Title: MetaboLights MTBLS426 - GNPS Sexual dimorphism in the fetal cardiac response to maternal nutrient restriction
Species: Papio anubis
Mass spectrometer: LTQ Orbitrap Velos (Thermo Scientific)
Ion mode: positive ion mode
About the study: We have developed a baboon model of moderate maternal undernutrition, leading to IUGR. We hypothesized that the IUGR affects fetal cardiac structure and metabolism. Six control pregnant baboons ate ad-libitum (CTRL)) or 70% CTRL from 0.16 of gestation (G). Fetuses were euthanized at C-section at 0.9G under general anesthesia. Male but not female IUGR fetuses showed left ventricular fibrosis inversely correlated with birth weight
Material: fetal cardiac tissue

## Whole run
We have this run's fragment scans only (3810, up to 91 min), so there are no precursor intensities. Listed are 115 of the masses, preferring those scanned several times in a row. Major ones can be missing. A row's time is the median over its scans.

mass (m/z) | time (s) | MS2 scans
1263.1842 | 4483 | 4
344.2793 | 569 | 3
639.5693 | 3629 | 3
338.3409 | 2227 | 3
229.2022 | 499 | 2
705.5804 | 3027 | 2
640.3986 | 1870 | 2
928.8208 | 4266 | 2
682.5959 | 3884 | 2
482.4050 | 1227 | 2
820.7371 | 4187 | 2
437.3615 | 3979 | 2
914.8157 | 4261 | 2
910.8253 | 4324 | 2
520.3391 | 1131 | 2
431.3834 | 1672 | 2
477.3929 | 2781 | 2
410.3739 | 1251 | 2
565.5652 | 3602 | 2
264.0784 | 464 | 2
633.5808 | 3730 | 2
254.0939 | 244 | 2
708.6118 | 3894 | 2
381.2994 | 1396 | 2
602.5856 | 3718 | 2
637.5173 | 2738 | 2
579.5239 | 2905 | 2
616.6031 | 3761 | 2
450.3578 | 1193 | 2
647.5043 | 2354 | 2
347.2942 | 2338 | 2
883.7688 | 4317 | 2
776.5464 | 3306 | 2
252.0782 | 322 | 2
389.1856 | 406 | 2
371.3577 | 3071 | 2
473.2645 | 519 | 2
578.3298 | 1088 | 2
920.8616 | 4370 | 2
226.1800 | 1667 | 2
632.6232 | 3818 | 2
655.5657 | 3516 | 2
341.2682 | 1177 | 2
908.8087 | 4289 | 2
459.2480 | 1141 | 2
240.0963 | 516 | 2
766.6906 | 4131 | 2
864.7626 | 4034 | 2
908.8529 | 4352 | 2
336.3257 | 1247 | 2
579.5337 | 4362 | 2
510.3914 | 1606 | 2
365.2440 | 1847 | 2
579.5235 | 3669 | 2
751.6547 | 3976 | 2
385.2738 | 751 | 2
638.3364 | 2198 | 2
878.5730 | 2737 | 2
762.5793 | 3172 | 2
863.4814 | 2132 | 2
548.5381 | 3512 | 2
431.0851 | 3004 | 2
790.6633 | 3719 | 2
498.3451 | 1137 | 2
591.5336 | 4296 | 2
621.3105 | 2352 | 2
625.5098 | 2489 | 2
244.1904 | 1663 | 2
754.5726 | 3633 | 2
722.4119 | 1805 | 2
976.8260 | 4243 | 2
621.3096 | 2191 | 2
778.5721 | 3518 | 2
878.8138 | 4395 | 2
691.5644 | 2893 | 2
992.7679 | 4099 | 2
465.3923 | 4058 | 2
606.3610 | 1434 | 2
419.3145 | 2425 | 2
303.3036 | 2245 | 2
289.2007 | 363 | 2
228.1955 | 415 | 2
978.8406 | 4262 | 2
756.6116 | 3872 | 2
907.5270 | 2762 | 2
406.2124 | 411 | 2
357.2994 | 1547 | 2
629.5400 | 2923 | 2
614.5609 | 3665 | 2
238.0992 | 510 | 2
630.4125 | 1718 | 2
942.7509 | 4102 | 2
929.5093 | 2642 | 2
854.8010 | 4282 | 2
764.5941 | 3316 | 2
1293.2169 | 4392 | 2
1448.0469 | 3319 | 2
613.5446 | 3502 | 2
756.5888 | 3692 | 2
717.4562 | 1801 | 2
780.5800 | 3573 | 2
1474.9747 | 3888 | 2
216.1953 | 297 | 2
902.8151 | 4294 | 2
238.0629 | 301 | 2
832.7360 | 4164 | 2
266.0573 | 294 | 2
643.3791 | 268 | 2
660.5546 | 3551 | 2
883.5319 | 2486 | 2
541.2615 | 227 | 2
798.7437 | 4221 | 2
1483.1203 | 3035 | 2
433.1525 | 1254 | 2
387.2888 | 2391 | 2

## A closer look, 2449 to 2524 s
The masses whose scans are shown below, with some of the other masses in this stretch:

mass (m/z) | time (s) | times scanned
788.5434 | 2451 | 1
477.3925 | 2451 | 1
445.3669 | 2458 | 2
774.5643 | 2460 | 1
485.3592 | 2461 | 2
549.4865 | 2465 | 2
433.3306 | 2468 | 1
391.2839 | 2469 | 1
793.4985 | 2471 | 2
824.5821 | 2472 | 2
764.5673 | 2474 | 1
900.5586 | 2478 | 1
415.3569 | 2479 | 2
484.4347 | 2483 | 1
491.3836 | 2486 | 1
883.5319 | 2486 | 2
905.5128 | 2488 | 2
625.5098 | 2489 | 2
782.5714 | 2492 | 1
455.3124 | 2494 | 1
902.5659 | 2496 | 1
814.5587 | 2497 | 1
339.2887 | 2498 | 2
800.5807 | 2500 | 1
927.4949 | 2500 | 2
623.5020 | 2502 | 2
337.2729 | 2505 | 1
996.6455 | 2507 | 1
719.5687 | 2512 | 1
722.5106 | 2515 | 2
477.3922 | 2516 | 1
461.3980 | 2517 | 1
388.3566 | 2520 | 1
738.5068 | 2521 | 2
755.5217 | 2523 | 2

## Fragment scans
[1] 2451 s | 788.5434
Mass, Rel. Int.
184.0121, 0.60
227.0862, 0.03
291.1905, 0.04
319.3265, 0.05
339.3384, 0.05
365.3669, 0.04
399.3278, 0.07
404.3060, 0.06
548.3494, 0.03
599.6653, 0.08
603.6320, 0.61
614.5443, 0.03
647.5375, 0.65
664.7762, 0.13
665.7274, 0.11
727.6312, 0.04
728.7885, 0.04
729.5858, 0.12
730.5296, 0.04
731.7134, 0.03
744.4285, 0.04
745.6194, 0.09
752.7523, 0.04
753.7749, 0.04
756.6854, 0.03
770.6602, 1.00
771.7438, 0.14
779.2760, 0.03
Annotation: Best ion formula, uncertain: C42H79NO10P+. Some main peaks are unassigned, so the spectrum may be mixed.

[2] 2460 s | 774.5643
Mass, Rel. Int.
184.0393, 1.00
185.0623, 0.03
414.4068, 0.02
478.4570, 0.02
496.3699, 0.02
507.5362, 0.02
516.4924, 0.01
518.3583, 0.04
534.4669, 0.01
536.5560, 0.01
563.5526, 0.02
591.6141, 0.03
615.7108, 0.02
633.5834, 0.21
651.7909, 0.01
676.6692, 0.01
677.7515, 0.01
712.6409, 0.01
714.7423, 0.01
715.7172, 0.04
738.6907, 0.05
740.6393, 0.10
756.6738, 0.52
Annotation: A weak lead: PS 36:0, C42H82NO10P, [M+H-H2O]+.
Fragment ions: m/z 184.0393 C11H6NO2+; m/z 633.5834 C41H77O4+

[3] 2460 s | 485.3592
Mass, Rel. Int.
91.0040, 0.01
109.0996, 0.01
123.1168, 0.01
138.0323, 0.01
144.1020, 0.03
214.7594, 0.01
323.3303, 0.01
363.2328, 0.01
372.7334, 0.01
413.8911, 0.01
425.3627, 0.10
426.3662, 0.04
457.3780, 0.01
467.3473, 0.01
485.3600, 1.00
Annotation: Low-mass fragments fit 144.1020 C7H14NO2+, 123.1168 C9H15+.

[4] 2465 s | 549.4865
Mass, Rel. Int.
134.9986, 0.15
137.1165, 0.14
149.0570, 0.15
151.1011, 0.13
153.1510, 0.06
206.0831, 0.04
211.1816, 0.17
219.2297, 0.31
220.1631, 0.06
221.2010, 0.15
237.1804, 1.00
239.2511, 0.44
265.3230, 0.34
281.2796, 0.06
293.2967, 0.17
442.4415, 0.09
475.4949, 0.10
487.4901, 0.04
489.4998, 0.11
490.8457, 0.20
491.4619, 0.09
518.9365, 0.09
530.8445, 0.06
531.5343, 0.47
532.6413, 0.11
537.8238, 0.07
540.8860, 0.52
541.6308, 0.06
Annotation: Composition C35H65O4+; not identified further. This scan alone may not settle the call. Some main peaks are unassigned, so the spectrum may be mixed.

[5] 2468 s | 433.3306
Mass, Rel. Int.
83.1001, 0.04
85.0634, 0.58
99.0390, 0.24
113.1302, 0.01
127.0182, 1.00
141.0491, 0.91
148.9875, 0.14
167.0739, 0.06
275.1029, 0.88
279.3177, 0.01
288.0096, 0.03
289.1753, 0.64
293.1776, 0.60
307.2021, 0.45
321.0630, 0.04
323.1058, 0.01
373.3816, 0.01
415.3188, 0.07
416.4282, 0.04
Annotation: Best ion formula, uncertain: C27H45O4+. Some main peaks are unassigned, so the spectrum may be mixed.

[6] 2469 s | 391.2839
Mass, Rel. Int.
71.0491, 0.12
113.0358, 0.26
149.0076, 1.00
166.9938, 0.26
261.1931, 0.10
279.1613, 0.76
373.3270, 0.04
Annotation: Best ion formula, uncertain: C24H39O4+. Some main peaks are unassigned, so the spectrum may be mixed.

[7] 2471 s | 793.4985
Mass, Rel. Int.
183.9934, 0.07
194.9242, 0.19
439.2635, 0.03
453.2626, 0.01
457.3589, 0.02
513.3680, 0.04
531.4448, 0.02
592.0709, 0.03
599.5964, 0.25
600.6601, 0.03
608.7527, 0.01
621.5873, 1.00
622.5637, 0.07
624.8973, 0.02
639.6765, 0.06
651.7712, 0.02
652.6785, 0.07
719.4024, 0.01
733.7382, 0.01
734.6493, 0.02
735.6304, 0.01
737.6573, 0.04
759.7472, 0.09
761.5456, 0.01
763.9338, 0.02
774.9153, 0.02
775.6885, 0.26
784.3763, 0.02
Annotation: Composition C42H75NaO10P+; not identified further. This scan alone may not settle the call. Some main peaks are unassigned, so the spectrum may be mixed.

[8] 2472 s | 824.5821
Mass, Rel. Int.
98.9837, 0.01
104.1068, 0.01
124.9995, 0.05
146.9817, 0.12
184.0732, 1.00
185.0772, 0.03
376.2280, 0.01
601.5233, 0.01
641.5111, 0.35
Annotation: Probably PC 38:5;O, C46H82NO9P, as [M+H]+.
Fragment ions: m/z 124.9995 C2H6O4P+; m/z 184.0732 C5H15NO4P+

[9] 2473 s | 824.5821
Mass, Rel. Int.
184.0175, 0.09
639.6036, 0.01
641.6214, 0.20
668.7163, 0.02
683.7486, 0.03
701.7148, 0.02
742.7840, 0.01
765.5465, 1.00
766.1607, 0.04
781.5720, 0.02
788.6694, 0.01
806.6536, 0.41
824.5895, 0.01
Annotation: Best ion formula, uncertain: C46H83NO9P+. This scan alone may not settle the call.
Fragment ions: m/z 641.6214 C44H81O2+; m/z 765.5465 C44H78O8P+

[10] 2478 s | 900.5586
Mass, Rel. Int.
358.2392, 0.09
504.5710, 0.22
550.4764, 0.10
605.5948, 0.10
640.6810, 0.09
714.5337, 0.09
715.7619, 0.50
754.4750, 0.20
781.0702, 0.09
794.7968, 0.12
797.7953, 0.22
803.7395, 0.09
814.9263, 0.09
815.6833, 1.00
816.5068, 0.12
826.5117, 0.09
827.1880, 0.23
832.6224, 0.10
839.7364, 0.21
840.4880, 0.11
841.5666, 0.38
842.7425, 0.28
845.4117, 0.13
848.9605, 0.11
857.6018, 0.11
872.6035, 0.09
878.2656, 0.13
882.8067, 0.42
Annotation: Best ion formula, uncertain: C47H83NO13P+. This ion alone may not settle the call. Some main peaks are unassigned, so the spectrum may be mixed.

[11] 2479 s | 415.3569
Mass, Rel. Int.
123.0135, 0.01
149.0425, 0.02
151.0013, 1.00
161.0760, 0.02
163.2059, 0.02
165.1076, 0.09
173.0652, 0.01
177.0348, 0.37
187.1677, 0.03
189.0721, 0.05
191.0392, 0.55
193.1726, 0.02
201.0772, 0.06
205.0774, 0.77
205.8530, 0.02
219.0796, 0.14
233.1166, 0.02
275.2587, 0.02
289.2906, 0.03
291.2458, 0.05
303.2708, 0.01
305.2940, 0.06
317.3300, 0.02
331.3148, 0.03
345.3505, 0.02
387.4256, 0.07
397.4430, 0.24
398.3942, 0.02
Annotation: Composition C28H47O2+; not identified further. This scan alone may not settle the call. Some main peaks are unassigned, so the spectrum may be mixed.

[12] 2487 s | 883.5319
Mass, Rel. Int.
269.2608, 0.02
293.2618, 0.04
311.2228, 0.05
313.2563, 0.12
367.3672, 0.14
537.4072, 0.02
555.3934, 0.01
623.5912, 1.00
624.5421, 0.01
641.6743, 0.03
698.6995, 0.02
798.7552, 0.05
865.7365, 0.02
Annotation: Composition C47H80O13P+; not identified further. This scan alone may not settle the call. Some main peaks are unassigned, so the spectrum may be mixed.

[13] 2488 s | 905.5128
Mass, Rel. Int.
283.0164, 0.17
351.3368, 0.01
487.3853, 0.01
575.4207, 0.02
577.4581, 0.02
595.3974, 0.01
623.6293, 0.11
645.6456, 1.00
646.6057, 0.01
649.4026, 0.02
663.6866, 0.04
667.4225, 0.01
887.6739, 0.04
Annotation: Best ion formula, uncertain: C47H79NaO13P+. Some main peaks are unassigned, so the spectrum may be mixed.

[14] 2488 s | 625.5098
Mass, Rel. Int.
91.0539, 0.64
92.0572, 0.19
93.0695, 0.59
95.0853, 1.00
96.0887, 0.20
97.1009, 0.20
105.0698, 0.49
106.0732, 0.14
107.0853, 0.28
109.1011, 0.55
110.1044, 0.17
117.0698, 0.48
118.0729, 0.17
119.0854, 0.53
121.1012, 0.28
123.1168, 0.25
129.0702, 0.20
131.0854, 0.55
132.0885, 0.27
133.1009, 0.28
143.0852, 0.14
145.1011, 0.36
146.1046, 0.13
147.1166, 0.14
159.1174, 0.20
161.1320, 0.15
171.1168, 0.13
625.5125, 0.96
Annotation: Low-mass fragments fit 171.1168 C13H15+, 161.1320 C12H17+, 159.1174 C12H15+, 147.1166 C11H15+, 145.1011 C11H13+, 143.0852 C11H11+, 133.1009 C10H13+, 131.0854 C10H11+, 129.0702 C10H9+, 123.1168 C9H15+, 121.1012 C9H13+, 119.0854 C9H11+, 117.0698 C9H9+, 109.1011 C8H13+, 107.0853 C8H11+, 105.0698 C8H9+, 97.1009 C7H13+, 95.0853 C7H11+, 93.0695 C7H9+, 91.0539 C7H7+. Commonly read as 91.0539 (benzyl or tropylium), though other structures fit.

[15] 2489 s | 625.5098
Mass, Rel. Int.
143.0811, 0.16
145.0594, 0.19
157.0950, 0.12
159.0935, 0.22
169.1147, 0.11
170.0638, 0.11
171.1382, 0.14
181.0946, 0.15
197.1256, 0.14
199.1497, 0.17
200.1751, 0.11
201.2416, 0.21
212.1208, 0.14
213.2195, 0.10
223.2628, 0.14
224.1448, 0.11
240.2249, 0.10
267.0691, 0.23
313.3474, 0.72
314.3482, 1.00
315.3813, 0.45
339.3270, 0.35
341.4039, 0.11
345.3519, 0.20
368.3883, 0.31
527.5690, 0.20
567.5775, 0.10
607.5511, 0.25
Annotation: Low-mass fragments fit 171.1382 C10H19O2+, 143.0811 C6H11N2O2+.

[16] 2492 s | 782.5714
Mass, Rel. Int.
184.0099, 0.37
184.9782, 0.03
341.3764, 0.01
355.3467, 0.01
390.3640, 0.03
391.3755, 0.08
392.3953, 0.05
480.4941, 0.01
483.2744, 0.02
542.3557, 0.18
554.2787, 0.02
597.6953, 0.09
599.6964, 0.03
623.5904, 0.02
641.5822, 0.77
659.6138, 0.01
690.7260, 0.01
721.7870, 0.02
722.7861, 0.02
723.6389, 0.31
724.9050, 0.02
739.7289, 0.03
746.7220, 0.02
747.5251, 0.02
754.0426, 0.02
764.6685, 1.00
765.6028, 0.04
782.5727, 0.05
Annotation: Best ion formula, uncertain: C44H81NO8P+. This scan alone may not settle the call.

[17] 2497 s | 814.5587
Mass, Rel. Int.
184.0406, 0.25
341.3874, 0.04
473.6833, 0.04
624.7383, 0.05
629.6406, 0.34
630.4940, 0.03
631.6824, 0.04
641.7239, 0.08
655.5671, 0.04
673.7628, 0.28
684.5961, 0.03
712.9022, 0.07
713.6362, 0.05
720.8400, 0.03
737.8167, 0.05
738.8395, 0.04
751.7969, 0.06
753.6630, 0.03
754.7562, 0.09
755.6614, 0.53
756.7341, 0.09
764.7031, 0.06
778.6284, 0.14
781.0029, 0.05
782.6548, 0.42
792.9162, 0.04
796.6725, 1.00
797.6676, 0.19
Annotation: Best ion formula, uncertain: C44H81NO10P+. Some main peaks are unassigned, so the spectrum may be mixed.

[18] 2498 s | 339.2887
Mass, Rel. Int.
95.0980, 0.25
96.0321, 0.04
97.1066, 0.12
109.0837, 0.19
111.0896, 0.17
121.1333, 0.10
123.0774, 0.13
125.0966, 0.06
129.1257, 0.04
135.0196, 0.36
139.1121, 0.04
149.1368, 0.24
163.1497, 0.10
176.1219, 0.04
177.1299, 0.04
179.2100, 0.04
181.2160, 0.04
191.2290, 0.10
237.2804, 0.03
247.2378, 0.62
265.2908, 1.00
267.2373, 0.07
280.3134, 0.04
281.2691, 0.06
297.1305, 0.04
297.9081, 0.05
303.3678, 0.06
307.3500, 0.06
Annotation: Best ion formula, uncertain: C21H39O3+. Some main peaks are unassigned, so the spectrum may be mixed.

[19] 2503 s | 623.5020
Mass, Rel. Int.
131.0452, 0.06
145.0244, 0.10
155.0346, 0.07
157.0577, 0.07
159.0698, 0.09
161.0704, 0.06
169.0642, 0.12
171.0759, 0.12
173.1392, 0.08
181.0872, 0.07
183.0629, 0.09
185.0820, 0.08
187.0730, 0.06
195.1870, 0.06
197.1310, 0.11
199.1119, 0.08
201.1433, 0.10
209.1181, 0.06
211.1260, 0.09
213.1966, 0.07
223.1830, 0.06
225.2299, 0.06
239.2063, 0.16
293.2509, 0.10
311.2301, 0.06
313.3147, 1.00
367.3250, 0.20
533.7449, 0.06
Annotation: Composition C41H67O4+; not identified further. This scan alone may not settle the call. Some main peaks are unassigned, so the spectrum may be mixed.

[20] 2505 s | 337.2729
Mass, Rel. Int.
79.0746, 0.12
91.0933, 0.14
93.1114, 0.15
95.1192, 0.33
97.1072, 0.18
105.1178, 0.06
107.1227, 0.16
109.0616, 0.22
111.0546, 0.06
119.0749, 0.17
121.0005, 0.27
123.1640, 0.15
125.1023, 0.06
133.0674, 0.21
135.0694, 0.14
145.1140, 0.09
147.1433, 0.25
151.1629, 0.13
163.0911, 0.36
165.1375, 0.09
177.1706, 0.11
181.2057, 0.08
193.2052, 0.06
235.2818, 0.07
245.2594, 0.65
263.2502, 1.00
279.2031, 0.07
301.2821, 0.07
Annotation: Best ion formula, uncertain: C21H37O3+. This scan alone may not settle the call. Some main peaks are unassigned, so the spectrum may be mixed.

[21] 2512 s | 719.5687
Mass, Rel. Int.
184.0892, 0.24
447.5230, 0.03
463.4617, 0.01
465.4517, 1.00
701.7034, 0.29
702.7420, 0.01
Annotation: Formula candidates: C39H80N2O7P+, score 0.14.

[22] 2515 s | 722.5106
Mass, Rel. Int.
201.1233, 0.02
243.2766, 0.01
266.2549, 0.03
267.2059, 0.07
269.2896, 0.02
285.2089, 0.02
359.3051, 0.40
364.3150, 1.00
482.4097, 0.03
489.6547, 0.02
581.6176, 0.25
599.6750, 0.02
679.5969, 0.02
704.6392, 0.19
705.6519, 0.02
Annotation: Composition C41H73NO7P+; not identified further. This scan alone may not settle the call.

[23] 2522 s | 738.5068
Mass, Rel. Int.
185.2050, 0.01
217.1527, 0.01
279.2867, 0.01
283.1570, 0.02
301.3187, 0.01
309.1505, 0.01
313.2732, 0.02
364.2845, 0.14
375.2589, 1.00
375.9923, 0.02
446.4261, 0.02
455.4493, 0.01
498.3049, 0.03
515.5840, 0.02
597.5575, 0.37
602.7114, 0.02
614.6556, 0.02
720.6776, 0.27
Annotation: Best ion formula, uncertain: C41H73NO8P+.

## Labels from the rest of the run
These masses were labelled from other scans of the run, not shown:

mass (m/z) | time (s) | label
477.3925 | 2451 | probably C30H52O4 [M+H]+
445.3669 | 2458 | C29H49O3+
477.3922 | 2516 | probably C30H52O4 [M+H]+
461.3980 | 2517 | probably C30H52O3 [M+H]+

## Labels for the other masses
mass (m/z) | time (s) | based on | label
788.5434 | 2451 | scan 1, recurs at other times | tentatively C42H79NO10P+ (the spectrum may be mixed) (perhaps background, or a peak's tail)
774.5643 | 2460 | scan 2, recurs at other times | tentatively PS 36:0, C42H82NO10P [M+H-H2O]+ (perhaps background, or a peak's tail)
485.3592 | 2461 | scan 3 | not assigned
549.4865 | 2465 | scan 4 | probably C35H65O4+ (the spectrum may be mixed)
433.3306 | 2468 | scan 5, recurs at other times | tentatively C27H45O4+ (the spectrum may be mixed) (perhaps background, or a peak's tail)
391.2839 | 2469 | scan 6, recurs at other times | tentatively C24H39O4+ (the spectrum may be mixed) (perhaps background, or a peak's tail)
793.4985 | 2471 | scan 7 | probably C42H75NaO10P+ (the spectrum may be mixed)
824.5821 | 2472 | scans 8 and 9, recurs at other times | likely PC 38:5;O, C46H82NO9P [M+H]+ (perhaps background, or a peak's tail)
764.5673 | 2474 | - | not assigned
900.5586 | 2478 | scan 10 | tentatively C47H83NO13P+ (the spectrum may be mixed)
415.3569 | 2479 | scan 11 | probably C28H47O2+ (the spectrum may be mixed)
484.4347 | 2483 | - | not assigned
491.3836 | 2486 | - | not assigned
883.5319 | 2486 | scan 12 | probably C47H80O13P+ (the spectrum may be mixed)
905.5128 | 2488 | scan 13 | tentatively C47H79NaO13P+ (the spectrum may be mixed)
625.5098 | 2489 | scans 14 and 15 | not assigned
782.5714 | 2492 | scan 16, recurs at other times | tentatively C44H81NO8P+ (perhaps background, or a peak's tail)
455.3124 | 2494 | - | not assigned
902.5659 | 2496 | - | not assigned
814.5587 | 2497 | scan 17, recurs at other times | tentatively C44H81NO10P+ (the spectrum may be mixed) (perhaps background, or a peak's tail)
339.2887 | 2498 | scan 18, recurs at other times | tentatively C21H39O3+ (the spectrum may be mixed) (perhaps background, or a peak's tail)
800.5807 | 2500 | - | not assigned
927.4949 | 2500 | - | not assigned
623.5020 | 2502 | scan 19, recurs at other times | probably C41H67O4+ (the spectrum may be mixed) (perhaps background, or a peak's tail)
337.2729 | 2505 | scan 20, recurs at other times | tentatively C21H37O3+ (the spectrum may be mixed) (perhaps background, or a peak's tail)
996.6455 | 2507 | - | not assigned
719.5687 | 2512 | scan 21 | not assigned
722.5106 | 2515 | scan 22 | probably C41H73NO7P+
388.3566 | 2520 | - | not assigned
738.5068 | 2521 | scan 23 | tentatively C41H73NO8P+
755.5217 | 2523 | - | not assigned